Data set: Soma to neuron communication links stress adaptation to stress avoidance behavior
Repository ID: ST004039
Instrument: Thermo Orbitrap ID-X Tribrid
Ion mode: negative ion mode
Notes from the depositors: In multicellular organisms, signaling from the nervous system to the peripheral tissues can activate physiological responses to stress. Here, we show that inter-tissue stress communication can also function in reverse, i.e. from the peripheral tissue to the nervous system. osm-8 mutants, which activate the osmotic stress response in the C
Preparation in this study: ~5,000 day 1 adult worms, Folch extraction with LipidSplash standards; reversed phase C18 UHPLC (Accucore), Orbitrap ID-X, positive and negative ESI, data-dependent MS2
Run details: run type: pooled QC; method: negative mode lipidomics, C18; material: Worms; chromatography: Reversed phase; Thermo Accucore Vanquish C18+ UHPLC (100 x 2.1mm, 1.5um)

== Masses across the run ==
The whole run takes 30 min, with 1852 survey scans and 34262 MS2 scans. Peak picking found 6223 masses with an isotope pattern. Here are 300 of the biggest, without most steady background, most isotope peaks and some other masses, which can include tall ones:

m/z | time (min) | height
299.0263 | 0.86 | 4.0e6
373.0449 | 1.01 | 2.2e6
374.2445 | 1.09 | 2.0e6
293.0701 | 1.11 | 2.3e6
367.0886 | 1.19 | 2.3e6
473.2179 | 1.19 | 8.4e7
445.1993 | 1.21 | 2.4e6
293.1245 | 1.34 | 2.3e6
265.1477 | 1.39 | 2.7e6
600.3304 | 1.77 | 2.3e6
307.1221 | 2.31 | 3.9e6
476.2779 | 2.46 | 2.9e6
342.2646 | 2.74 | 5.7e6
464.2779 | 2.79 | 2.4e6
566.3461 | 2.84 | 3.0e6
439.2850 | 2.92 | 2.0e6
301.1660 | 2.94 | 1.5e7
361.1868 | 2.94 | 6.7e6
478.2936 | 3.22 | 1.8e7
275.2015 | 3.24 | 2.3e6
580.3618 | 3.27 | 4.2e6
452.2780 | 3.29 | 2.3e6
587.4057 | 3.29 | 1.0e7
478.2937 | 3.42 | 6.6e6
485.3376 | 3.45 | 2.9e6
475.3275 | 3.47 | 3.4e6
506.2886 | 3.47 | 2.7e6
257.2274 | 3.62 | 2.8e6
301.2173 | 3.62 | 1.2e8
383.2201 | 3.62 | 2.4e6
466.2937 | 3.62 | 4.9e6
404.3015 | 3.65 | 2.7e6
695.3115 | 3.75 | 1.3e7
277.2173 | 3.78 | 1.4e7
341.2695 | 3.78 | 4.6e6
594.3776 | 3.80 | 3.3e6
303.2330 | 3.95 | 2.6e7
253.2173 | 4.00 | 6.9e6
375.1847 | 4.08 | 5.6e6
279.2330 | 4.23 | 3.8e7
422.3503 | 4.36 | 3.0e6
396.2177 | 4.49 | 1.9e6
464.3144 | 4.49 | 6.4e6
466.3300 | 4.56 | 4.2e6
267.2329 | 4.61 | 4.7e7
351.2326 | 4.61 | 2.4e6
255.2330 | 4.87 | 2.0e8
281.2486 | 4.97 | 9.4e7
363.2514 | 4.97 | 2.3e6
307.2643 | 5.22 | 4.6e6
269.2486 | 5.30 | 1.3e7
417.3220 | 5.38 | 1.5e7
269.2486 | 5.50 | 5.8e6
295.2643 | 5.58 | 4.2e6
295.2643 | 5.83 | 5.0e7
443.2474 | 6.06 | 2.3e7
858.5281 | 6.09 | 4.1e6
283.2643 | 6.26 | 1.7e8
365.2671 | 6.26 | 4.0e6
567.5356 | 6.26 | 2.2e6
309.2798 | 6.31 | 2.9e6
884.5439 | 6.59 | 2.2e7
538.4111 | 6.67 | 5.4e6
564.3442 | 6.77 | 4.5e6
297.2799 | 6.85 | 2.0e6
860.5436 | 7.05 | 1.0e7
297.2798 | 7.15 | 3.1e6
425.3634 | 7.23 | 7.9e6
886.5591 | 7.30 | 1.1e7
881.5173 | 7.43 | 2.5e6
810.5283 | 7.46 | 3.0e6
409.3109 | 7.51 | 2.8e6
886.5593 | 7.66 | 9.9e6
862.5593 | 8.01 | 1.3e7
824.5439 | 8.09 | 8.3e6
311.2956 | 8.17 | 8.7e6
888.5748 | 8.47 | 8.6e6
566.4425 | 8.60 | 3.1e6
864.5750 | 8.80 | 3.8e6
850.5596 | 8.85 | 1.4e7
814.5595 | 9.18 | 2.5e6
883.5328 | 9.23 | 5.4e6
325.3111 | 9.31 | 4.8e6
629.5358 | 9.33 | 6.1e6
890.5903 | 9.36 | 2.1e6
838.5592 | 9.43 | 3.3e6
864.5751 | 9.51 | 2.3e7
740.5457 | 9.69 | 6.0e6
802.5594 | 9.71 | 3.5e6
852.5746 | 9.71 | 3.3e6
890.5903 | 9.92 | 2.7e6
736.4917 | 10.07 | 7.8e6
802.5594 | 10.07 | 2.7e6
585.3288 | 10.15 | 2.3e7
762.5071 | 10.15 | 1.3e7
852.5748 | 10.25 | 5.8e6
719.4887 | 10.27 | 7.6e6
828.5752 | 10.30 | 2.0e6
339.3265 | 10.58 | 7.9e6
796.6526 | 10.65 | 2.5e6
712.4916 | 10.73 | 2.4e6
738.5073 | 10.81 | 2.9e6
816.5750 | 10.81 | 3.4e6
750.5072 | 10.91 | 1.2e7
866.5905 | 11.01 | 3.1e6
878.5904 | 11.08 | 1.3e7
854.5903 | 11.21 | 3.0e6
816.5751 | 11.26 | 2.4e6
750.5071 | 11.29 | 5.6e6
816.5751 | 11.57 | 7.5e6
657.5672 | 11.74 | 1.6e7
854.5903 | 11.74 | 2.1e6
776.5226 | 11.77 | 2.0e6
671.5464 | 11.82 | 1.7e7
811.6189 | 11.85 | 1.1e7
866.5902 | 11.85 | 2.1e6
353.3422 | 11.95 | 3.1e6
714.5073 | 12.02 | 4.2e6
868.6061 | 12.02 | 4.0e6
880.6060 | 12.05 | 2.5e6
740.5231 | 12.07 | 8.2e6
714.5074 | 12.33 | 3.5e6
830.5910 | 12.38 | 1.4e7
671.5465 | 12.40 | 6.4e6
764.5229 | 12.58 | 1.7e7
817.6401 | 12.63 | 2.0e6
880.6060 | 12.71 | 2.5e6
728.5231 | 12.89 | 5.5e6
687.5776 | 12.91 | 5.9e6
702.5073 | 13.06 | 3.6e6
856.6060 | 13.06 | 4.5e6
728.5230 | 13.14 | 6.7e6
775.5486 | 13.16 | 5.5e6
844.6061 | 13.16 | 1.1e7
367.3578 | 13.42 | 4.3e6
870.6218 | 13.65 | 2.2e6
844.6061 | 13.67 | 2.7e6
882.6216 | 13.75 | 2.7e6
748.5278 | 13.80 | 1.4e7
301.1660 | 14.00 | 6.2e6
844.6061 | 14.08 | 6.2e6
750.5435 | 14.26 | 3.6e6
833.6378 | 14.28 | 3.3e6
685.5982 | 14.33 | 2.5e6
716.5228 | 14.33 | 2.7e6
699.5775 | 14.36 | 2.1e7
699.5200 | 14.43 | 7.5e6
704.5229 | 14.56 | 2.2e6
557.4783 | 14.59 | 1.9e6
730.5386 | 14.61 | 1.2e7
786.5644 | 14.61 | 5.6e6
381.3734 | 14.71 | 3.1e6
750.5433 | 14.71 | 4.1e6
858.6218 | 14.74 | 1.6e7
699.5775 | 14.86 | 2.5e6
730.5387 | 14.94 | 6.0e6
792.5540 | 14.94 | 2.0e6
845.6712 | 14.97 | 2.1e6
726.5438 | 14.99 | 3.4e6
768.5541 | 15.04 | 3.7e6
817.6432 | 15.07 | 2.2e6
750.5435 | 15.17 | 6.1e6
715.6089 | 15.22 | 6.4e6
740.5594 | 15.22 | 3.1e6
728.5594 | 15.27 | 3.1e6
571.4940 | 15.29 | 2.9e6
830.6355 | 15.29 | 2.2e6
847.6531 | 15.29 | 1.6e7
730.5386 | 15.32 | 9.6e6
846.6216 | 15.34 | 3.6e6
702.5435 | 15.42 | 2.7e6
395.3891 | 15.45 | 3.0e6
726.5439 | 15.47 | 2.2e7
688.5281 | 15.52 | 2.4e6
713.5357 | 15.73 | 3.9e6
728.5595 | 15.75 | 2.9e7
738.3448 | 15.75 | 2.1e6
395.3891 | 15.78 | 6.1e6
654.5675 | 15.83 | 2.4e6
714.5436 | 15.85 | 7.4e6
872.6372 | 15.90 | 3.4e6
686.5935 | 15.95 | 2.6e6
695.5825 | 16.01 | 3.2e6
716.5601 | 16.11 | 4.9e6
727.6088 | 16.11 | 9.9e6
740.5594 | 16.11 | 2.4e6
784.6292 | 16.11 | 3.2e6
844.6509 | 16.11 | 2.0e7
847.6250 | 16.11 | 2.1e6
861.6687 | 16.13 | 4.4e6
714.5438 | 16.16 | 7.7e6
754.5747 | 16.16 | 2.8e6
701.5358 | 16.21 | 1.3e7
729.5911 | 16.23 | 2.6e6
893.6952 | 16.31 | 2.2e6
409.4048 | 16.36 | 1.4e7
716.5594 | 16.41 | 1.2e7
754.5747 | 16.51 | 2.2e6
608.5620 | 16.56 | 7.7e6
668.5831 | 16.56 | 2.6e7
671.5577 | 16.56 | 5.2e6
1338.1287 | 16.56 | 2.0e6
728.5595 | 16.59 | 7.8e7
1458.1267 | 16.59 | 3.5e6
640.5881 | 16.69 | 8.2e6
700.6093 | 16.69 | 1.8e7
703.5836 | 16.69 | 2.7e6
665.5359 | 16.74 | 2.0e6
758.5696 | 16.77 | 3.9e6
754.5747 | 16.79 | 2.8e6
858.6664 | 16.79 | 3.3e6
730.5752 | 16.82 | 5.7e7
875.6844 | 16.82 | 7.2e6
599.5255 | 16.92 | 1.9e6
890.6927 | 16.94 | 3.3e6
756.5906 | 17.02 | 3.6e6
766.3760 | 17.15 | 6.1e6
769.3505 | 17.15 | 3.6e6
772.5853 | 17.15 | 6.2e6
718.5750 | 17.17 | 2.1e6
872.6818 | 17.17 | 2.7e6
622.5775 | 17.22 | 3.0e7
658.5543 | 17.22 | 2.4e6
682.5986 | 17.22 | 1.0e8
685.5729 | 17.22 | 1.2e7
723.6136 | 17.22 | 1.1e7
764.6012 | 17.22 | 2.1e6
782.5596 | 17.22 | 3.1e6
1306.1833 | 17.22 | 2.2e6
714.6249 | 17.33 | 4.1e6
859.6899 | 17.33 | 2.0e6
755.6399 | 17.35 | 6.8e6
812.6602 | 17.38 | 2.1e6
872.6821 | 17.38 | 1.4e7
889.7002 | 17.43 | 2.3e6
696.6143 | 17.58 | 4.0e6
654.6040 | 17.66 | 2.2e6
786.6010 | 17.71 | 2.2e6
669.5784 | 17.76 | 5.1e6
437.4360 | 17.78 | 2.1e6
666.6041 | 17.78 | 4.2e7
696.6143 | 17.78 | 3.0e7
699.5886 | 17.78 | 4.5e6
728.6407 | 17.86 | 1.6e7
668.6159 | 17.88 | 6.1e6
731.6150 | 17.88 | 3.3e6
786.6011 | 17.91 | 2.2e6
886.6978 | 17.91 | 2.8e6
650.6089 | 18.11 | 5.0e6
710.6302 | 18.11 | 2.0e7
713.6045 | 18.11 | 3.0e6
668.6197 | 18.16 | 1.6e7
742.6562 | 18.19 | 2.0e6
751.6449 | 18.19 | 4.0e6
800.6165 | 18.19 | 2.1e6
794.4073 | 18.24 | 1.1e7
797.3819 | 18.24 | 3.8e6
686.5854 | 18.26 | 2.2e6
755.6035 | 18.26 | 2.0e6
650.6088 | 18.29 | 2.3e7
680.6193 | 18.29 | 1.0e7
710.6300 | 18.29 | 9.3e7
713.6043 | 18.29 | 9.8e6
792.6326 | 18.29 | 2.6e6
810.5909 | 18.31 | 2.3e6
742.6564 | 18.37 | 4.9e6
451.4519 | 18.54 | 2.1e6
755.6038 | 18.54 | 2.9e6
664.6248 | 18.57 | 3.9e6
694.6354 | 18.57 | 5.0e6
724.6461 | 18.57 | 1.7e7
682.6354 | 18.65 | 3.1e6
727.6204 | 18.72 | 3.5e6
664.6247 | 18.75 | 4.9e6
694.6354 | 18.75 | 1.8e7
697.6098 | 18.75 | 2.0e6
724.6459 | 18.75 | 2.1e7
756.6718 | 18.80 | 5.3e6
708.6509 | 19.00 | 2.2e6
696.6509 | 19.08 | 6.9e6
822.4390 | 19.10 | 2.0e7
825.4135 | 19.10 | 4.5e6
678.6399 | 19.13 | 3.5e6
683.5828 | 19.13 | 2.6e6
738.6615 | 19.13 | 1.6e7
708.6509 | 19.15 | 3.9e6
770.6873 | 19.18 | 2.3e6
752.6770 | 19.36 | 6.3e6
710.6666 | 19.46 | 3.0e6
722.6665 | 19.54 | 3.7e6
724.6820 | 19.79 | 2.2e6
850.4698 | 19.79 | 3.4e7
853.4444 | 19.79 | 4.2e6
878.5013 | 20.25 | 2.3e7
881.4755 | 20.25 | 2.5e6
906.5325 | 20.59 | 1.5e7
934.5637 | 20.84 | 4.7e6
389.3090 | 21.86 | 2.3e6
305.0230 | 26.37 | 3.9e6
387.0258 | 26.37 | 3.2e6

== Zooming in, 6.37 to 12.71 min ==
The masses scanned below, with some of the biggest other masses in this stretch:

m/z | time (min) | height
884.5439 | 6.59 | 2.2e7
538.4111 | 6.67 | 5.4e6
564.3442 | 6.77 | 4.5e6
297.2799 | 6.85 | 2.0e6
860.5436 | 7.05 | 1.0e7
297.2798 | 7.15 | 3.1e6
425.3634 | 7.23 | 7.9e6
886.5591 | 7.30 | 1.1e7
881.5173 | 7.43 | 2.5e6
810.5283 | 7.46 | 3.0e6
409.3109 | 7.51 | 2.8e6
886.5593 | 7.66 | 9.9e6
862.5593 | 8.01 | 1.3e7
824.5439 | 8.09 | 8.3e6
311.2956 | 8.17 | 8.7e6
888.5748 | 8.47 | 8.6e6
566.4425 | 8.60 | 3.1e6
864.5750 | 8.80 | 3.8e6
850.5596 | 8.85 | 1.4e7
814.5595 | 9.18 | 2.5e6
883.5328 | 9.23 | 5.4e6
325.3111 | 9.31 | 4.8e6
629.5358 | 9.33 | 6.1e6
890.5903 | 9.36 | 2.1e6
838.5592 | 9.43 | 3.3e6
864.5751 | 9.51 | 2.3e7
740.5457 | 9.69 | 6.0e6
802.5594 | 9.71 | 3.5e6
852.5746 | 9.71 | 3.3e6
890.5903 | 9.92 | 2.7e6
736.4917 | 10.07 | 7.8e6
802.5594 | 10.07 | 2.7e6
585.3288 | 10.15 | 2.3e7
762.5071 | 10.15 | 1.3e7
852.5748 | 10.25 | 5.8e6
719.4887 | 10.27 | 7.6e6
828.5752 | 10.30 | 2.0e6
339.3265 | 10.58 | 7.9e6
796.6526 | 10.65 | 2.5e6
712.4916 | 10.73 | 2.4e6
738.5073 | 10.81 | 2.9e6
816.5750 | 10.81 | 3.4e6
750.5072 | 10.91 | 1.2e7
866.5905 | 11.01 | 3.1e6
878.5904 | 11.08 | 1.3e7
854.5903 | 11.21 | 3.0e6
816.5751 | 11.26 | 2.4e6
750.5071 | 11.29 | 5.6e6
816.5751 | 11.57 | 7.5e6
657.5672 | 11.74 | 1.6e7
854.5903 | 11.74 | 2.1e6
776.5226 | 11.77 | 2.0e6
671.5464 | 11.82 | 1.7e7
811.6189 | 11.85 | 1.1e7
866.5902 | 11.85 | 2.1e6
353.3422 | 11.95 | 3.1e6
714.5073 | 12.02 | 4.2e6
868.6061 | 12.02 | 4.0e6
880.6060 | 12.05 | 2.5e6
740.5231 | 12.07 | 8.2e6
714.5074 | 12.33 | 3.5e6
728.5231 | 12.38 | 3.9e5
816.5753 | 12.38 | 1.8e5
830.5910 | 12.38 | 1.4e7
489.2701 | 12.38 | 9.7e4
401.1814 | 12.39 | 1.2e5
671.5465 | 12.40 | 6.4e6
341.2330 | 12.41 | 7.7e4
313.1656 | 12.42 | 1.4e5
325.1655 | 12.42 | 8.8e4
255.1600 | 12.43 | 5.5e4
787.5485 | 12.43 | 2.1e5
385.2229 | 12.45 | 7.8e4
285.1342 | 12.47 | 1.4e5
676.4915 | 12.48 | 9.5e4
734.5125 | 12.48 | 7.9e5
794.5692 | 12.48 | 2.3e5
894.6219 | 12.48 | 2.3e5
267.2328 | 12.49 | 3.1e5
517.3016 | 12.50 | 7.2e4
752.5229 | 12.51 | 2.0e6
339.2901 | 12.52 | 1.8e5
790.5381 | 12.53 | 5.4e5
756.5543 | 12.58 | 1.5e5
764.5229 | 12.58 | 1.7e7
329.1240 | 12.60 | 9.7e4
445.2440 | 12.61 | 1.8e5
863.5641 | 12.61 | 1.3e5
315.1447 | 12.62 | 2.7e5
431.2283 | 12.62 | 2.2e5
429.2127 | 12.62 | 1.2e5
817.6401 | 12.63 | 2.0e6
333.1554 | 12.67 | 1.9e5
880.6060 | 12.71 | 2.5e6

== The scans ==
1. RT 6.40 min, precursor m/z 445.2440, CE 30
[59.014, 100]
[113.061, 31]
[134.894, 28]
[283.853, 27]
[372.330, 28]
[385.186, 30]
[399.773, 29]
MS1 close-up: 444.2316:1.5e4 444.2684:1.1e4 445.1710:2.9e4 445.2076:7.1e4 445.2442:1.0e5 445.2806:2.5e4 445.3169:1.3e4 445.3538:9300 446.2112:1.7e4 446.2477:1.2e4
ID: Best ion formula, uncertain: C22H37O9-. A better scan would help confirm this. The spectrum may be mixed.
Assigned peaks:
- 59.014: C2H3O2-
- 113.061: C6H9O2-
- 385.186: C19H29O8- loss of C3H8O

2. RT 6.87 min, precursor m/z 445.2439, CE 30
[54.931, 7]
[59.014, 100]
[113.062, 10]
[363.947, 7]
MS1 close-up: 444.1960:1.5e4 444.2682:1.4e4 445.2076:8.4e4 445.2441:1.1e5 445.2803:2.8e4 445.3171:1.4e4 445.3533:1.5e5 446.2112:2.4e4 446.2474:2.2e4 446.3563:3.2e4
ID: Best ion formula, uncertain: C22H37O9-. The spectrum may be mixed.
Assigned peaks:
- 59.014: C2H3O2-
- 113.062: C6H9O2-

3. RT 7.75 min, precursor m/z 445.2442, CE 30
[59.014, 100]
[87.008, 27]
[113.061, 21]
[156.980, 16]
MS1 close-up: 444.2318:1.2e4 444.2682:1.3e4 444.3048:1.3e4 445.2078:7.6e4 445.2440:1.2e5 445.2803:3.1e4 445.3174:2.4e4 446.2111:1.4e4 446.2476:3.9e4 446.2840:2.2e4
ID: Best ion formula, uncertain: C22H37O9-. The spectrum may be mixed.
Assigned peaks:
- 59.014: C2H3O2-
- 87.008: C3H3O3-
- 113.061: C6H9O2-

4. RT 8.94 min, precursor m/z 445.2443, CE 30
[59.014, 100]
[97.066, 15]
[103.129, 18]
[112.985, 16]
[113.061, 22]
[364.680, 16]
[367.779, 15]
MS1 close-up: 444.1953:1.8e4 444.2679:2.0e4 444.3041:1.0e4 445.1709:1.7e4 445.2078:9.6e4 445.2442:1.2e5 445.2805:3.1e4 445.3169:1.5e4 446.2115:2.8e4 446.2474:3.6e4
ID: The ion is C22H37O9-.
Assigned peaks:
- 59.014: C2H3O2-
- 97.066: C6H9O-
- 113.061: C6H9O2-

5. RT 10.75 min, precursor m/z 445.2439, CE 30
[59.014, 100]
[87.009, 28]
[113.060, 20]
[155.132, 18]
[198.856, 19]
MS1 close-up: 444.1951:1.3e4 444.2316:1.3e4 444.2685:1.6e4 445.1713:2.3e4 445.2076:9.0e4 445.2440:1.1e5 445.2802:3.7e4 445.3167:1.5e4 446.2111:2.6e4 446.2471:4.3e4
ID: Best ion formula, uncertain: C22H37O9-. A better scan would help confirm this. The spectrum may be mixed.
Assigned peaks:
- 59.014: C2H3O2-
- 87.009: C3H3O3-
- 113.060: C6H9O2-

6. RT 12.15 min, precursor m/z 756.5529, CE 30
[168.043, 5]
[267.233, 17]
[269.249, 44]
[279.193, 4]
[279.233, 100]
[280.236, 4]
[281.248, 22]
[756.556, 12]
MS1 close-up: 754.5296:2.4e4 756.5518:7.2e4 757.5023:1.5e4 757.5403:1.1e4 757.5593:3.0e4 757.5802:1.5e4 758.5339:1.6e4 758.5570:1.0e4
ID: C42H79NO8P-; most likely C42H80NO8P as [M-H]-. No structure assigned. Likely class: Glycerophospholipids.
Assigned peaks:
- 168.043: C4H11NO4P-
- 267.233: C17H31O2-
- 269.249: C17H33O2-
- 279.233: C18H31O2-
- 281.248: C18H33O2-
- 756.556: precursor

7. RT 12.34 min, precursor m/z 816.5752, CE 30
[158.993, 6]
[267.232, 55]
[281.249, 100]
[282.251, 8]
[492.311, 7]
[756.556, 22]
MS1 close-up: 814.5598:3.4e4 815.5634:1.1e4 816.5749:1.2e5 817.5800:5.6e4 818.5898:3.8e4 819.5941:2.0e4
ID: The fragments point to phosphatidylcholine: PC 17:1_18:1, C43H82NO8P, [M+HCOO]-. Chain lengths come from the fragments; sn-positions and double-bond positions are open.
Assigned peaks:
- 158.993: C5H3O6-
- 267.232: C17H31O2-
- 281.249: C18H33O2-
- 756.556: C42H79NO8P- loss of C2H4O2

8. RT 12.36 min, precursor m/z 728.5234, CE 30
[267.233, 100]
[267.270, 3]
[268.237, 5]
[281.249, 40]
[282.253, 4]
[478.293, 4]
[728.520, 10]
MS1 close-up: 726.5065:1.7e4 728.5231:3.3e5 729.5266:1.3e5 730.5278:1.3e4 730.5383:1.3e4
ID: phosphatidylethanolamine; PE 17:1_18:1; C40H76NO8P; [M-H]-.
Assigned peaks:
- 267.233: C17H31O2-
- 281.249: C18H33O2-
- 728.520: precursor

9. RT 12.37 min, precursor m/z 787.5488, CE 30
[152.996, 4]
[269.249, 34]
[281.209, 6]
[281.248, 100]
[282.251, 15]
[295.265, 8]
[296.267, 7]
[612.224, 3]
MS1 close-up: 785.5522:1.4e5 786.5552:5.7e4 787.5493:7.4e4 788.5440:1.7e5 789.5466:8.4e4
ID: Fragments are those of a phosphatidylglycerol (or its isomer BMP). Mass fits PG 18:1_19:1, C43H81O10P, as [M-H]-.
Assigned peaks:
- 269.249: C17H33O2-
- 281.248: C18H33O2-
- 295.265: C19H35O2-

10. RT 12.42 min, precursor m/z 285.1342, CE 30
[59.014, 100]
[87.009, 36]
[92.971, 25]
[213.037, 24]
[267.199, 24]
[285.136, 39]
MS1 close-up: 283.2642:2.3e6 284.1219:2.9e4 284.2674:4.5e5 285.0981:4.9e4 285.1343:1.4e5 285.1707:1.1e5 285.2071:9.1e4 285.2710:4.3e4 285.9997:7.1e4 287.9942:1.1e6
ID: Best ion formula, uncertain: C14H21O6-. The spectrum may be mixed.
Assigned peaks:
- 59.014: C2H3O2-
- 87.009: C3H3O3-
- 285.136: precursor

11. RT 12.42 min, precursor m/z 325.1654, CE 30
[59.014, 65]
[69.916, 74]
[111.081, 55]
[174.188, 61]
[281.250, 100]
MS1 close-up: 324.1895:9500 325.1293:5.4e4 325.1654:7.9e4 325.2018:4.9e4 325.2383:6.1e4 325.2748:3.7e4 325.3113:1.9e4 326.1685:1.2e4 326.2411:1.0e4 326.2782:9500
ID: Best ion formula, uncertain: C17H25O6-. Another ion of the same compound would help confirm this. The spectrum may be mixed.

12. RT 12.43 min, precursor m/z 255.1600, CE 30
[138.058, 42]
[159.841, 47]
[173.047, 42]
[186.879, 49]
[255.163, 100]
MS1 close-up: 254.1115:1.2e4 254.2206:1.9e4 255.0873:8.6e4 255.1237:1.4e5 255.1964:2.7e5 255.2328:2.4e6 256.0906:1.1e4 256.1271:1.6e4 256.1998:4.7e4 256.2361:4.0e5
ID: The ion is C14H23O4-. Another ion of the same compound would help confirm this. The spectrum may be mixed.

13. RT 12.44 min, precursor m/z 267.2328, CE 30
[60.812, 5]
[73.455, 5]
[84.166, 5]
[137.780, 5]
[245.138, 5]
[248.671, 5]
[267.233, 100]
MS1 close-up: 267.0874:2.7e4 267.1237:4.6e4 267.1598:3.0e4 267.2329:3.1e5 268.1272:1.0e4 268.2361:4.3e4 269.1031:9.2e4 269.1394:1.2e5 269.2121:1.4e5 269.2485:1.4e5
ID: The ion is C17H31O2-. A better scan would help confirm this.

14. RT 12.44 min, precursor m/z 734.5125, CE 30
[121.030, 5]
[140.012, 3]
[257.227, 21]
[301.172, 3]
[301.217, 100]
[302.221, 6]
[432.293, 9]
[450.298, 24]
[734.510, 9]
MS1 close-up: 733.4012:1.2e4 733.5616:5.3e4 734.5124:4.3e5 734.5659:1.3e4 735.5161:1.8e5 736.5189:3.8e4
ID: Best ion formula, uncertain: C42H73NO7P-.
Assigned peaks:
- 121.030: C7H5O2-
- 257.227: C19H29-
- 301.217: C20H29O2-
- 450.298: C22H45NO6P-
- 734.510: precursor

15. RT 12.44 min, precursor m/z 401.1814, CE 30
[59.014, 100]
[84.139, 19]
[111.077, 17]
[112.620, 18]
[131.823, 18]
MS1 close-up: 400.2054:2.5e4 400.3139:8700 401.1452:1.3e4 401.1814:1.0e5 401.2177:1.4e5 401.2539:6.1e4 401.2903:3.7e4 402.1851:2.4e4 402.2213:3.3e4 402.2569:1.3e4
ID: Best ion formula, uncertain: C19H29O9-. The spectrum may be mixed.
Assigned peaks:
- 59.014: C2H3O2-

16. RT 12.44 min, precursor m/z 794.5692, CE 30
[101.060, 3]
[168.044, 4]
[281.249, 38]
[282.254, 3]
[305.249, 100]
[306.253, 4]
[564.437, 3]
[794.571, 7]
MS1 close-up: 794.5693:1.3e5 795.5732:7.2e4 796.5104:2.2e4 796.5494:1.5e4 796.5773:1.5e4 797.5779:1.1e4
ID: C45H81NO8P-; most likely C45H82NO8P as [M-H]-. No structure assigned. Likely class: Glycerophospholipids.
Possible structures for C45H82NO8P [M-H]- (probability):
- PE-NMe2(18:1(11Z)/20:3(8Z,11Z,14Z)), CCCCCC=CCC=CCC=CCCCCCCC(=O)OC(COC(=O)CCCCCCCCCC=CCCCCCC)COP(=O)(O)OCCN(C)C, p=14%
- PE-NMe2(20:3(5Z,8Z,11Z)/18:1(11Z)), CCCCCCC=CCCCCCCCCCC(=O)OC(COC(=O)CCCC=CCC=CCC=CCCCCCCCC)COP(=O)(O)OCCN(C)C, p=11%
- something else, p=75%
Assigned peaks:
- 281.249: C18H33O2-
- 305.249: C20H33O2-
- 794.571: precursor

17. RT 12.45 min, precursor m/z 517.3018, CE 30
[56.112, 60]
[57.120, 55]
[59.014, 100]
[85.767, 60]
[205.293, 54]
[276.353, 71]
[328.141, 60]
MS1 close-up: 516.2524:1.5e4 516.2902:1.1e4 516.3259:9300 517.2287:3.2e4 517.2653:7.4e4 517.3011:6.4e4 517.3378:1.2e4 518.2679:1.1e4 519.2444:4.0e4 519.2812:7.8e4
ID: Best ion formula, uncertain: C26H45O10-. Another ion of the same compound would help confirm this. Some main peaks are unassigned, so the spectrum may be mixed. The spectrum may be mixed.

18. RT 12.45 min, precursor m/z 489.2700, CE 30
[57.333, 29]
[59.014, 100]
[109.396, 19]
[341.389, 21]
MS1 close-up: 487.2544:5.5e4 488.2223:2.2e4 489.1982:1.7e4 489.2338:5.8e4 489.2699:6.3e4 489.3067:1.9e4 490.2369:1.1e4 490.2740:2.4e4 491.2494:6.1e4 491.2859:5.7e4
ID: Best ion formula, uncertain: C24H41O10-. A better scan would help confirm this. The spectrum may be mixed.
Assigned peaks:
- 59.014: C2H3O2-

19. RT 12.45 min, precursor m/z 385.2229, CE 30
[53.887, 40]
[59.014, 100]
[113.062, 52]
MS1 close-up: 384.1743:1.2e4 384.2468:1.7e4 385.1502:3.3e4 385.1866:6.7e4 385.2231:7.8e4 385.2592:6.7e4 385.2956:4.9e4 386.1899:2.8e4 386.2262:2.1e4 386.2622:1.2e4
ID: Best ion formula, uncertain: C20H33O7-. The spectrum may be mixed.
Assigned peaks:
- 59.014: C2H3O2-
- 113.062: C6H9O2-

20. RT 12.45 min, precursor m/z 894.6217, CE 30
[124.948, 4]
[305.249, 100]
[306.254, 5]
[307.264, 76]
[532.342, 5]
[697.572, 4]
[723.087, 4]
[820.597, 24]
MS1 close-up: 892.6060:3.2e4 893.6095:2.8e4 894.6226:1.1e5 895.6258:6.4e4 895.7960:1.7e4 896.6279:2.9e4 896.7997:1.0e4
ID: C50H89NO10P-; most likely C48H86NO8P as [M+CH3COO]-. No structure assigned. Likely class: Glycerophospholipids.
Assigned peaks:
- 305.249: C20H33O2-
- 307.264: C20H35O2-
- 532.342: C27H51NO7P-

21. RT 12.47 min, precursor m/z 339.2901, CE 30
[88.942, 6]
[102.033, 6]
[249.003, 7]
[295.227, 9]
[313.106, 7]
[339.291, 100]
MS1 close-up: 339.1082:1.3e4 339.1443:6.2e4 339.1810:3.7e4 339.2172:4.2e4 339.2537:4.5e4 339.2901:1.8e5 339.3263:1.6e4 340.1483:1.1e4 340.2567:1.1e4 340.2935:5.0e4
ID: The ion is C21H39O3-. The spectrum may be mixed.

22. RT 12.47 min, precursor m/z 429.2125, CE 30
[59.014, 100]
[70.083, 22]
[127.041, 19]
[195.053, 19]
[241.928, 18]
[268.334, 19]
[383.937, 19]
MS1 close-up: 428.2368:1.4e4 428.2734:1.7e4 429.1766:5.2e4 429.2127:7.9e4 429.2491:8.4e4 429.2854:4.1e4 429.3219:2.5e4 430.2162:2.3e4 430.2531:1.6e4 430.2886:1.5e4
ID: Best ion formula, uncertain: C21H33O9-. The spectrum may be mixed.
Assigned peaks:
- 59.014: C2H3O2-
- 127.041: C6H7O3-

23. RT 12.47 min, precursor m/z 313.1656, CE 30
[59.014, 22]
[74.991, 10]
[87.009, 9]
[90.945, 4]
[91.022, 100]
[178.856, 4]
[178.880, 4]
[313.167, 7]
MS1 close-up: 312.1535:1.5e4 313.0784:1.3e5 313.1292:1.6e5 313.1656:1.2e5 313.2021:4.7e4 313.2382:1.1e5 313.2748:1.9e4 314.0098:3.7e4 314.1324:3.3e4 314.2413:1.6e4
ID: Best ion formula, uncertain: C16H25O6-. A better scan would help confirm this. Some main peaks are unassigned, so the spectrum may be mixed. The spectrum may be mixed.

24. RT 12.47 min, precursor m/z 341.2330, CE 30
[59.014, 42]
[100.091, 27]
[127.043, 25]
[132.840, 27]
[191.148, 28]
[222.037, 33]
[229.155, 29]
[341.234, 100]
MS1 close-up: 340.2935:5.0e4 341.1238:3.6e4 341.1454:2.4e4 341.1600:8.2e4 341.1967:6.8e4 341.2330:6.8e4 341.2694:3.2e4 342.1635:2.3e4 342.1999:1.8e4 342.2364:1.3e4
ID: Best ion formula, uncertain: C19H33O5-. Some main peaks are unassigned, so the spectrum may be mixed. The spectrum may be mixed.

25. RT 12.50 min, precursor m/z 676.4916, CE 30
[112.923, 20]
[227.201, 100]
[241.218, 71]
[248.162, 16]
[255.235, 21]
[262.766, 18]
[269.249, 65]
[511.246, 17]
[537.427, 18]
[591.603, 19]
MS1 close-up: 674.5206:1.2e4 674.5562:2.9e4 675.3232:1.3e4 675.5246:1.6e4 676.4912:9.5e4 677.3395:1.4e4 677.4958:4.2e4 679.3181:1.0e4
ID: C36H71NO8P-; most likely C36H72NO8P as [M-H]-. No structure assigned. Likely class: Glycerophospholipids.
Assigned peaks:
- 227.201: C14H27O2-
- 241.218: C15H29O2-
- 269.249: C17H33O2-

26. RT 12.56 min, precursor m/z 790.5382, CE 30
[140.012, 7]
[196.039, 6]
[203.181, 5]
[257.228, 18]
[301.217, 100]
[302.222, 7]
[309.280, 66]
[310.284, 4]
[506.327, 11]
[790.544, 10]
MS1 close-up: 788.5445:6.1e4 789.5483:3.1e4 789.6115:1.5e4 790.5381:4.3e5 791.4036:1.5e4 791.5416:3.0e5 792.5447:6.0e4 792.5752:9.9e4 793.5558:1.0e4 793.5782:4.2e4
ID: Fragments are those of a phosphatidylethanolamine. Mass fits PE 20:1_20:5, C45H78NO8P, as [M-H]-.
Assigned peaks:
- 140.012: C2H7NO4P-
- 203.181: C15H23-
- 257.228: C19H29-
- 301.217: C20H29O2-
- 309.280: C20H37O2-
- 790.544: precursor

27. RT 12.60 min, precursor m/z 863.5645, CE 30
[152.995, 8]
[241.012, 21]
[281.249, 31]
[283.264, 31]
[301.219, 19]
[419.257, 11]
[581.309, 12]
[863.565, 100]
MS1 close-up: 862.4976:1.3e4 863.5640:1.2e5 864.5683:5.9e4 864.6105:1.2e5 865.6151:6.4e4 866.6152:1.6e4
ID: Fragments are those of a phosphatidylinositol. Mass fits PI 18:0_18:1, C45H85O13P, as [M-H]-.
Assigned peaks:
- 152.995: C3H6O5P-
- 241.012: C6H10O8P-
- 281.249: C18H33O2-
- 283.264: C18H35O2-
- 419.257: C21H40O6P-
- 581.309: C27H50O11P-
- 863.565: precursor

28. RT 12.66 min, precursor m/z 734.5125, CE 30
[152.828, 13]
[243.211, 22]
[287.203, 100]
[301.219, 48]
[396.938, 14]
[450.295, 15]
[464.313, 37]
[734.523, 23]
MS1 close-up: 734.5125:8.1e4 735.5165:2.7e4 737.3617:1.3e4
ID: Best ion formula, uncertain: C42H73NO7P-.

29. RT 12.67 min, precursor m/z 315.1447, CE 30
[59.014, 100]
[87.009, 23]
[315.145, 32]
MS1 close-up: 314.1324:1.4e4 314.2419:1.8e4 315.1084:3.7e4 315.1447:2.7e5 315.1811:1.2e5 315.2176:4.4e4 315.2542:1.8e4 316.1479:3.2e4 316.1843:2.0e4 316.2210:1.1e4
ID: Best ion formula, uncertain: C15H23O7-.
Assigned peaks:
- 59.014: C2H3O2-
- 87.009: C3H3O3-
- 315.145: precursor

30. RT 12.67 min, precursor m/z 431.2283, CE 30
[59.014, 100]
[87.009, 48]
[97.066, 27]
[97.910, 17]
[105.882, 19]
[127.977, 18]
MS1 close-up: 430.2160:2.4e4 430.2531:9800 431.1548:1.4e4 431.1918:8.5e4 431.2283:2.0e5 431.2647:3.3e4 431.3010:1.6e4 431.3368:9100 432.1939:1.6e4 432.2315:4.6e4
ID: Best ion formula, uncertain: C21H35O9-.
Assigned peaks:
- 59.014: C2H3O2-
- 87.009: C3H3O3-
- 97.066: C6H9O-

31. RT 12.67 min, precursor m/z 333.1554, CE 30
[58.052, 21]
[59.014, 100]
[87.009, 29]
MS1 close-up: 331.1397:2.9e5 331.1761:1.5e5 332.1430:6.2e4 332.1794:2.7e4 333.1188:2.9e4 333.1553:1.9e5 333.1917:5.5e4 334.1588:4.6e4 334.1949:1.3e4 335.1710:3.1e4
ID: Best ion formula, uncertain: C15H25O8-.
Assigned peaks:
- 59.014: C2H3O2-
- 87.009: C3H3O3-

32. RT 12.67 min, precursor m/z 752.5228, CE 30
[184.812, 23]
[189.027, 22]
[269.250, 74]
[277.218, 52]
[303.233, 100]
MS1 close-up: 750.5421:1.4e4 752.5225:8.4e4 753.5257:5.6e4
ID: The ion is C42H75NO8P-. Likely class: Glycerophospholipids.
Assigned peaks:
- 277.218: C18H29O2-
- 303.233: C20H31O2-

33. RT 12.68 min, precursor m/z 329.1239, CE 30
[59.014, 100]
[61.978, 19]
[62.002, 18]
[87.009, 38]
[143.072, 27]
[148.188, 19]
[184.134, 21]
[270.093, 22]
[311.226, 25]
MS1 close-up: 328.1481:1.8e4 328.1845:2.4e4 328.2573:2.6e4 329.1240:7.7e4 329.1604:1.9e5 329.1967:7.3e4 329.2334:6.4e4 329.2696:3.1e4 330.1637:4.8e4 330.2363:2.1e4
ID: The ion is C15H21O8-. Another ion of the same compound would help confirm this.
Assigned peaks:
- 59.014: C2H3O2-
- 87.009: C3H3O3-
- 143.072: C7H11O3-

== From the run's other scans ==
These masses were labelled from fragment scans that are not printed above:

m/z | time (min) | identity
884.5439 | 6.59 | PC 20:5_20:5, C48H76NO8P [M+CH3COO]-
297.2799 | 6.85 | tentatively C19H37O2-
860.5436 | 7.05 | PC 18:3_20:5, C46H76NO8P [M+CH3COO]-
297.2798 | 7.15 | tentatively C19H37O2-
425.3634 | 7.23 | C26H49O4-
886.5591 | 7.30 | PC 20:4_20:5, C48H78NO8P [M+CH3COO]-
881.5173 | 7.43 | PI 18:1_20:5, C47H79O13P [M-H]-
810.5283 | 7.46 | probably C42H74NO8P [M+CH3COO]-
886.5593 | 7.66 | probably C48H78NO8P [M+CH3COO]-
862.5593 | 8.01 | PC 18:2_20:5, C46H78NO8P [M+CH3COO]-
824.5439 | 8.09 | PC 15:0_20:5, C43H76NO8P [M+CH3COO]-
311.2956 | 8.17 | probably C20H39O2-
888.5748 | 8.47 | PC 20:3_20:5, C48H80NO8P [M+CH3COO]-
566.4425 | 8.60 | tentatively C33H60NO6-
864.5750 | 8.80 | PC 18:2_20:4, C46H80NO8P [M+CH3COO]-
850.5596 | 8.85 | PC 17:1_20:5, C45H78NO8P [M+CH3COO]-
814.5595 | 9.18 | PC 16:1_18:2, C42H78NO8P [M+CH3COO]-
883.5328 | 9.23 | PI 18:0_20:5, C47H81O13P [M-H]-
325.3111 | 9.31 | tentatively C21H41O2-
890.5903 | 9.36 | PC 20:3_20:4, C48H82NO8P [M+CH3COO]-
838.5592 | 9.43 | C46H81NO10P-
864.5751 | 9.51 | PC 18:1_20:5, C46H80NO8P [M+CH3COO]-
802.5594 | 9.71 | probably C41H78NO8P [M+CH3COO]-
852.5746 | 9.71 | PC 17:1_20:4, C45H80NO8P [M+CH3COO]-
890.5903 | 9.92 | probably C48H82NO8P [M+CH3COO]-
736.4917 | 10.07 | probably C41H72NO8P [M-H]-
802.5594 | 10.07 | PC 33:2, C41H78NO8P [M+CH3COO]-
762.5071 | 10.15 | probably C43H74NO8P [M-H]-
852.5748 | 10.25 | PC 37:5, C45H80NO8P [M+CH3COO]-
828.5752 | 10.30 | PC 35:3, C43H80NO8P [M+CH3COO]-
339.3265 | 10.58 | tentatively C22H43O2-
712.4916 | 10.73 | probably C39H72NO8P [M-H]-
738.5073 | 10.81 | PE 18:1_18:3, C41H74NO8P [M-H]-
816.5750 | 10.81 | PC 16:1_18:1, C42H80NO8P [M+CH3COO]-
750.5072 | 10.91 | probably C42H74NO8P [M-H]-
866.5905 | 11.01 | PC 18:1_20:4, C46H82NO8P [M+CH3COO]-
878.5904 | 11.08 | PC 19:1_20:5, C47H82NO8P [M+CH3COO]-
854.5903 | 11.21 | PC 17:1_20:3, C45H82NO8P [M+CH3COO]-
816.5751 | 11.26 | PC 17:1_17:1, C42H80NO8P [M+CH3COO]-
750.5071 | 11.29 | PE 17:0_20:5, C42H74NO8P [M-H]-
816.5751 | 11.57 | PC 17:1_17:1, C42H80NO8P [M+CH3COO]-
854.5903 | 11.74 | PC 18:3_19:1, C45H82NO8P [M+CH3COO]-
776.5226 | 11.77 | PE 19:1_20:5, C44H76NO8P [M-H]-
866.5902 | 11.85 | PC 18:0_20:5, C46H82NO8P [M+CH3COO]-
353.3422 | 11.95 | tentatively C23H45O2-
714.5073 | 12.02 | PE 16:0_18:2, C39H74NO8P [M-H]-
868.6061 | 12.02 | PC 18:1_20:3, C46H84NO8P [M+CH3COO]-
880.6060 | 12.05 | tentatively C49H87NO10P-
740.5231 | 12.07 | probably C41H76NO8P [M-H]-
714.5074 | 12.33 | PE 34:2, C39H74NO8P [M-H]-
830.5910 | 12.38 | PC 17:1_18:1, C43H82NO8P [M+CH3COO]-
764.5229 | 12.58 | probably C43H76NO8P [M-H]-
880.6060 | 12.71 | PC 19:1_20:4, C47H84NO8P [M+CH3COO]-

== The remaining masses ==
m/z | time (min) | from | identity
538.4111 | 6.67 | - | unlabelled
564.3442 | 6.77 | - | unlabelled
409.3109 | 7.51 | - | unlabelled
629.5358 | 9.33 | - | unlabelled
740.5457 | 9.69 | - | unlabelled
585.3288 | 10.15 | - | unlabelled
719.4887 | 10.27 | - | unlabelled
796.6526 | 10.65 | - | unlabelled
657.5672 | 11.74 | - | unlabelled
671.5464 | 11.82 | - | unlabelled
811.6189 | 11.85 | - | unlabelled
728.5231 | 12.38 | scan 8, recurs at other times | PE 17:1_18:1, C40H76NO8P [M-H]- (perhaps background, or a peak's tail)
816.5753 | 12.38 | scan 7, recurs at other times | PC 17:1_18:1, C43H82NO8P [M+HCOO]- (perhaps background, or a peak's tail)
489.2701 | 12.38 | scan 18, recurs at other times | tentatively C24H41O10- (the spectrum may be mixed) (perhaps background, or a peak's tail)
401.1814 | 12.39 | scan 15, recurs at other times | tentatively C19H29O9- (the spectrum may be mixed) (perhaps background, or a peak's tail)
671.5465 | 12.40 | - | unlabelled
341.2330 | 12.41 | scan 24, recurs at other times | tentatively C19H33O5- (the spectrum may be mixed) (perhaps background, or a peak's tail)
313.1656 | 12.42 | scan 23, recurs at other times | tentatively C16H25O6- (the spectrum may be mixed) (perhaps background, or a peak's tail)
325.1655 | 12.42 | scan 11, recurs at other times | tentatively C17H25O6- (the spectrum may be mixed) (perhaps background, or a peak's tail)
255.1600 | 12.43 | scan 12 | probably C14H23O4- (the spectrum may be mixed)
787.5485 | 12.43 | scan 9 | PG 18:1_19:1 or its isomer BMP, C43H81O10P [M-H]-
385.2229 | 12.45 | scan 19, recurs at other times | tentatively C20H33O7- (the spectrum may be mixed) (perhaps background, or a peak's tail)
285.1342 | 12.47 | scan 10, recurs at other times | tentatively C14H21O6- (the spectrum may be mixed) (perhaps background, or a peak's tail)
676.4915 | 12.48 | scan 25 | probably C36H72NO8P [M-H]-
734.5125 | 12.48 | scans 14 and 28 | tentatively C42H73NO7P-
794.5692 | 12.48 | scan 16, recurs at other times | probably C45H82NO8P [M-H]- (perhaps background, or a peak's tail)
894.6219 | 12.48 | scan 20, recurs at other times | probably C48H86NO8P [M+CH3COO]- (perhaps background, or a peak's tail)
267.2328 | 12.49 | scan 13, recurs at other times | probably C17H31O2- (perhaps background, or a peak's tail)
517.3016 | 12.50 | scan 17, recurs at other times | tentatively C26H45O10- (the spectrum may be mixed) (perhaps background, or a peak's tail)
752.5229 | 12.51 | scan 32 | C42H75NO8P-
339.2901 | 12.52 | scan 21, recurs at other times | probably C21H39O3- (the spectrum may be mixed) (perhaps background, or a peak's tail)
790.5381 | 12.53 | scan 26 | PE 20:1_20:5, C45H78NO8P [M-H]-
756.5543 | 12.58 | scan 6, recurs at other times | probably C42H80NO8P [M-H]- (perhaps background, or a peak's tail)
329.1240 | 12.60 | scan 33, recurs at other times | probably C15H21O8- (perhaps background, or a peak's tail)
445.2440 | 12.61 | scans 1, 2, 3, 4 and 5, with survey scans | probably an isotope peak of 443.2471, and not the ion that its scan alone suggests
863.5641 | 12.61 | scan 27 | PI 18:0_18:1, C45H85O13P [M-H]-
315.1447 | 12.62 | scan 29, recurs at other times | tentatively C15H23O7- (perhaps background, or a peak's tail)
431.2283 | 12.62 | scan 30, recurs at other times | tentatively C21H35O9- (perhaps background, or a peak's tail)
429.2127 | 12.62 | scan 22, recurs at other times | tentatively C21H33O9- (the spectrum may be mixed) (perhaps background, or a peak's tail)
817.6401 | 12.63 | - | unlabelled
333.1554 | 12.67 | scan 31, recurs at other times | tentatively C15H25O8- (perhaps background, or a peak's tail)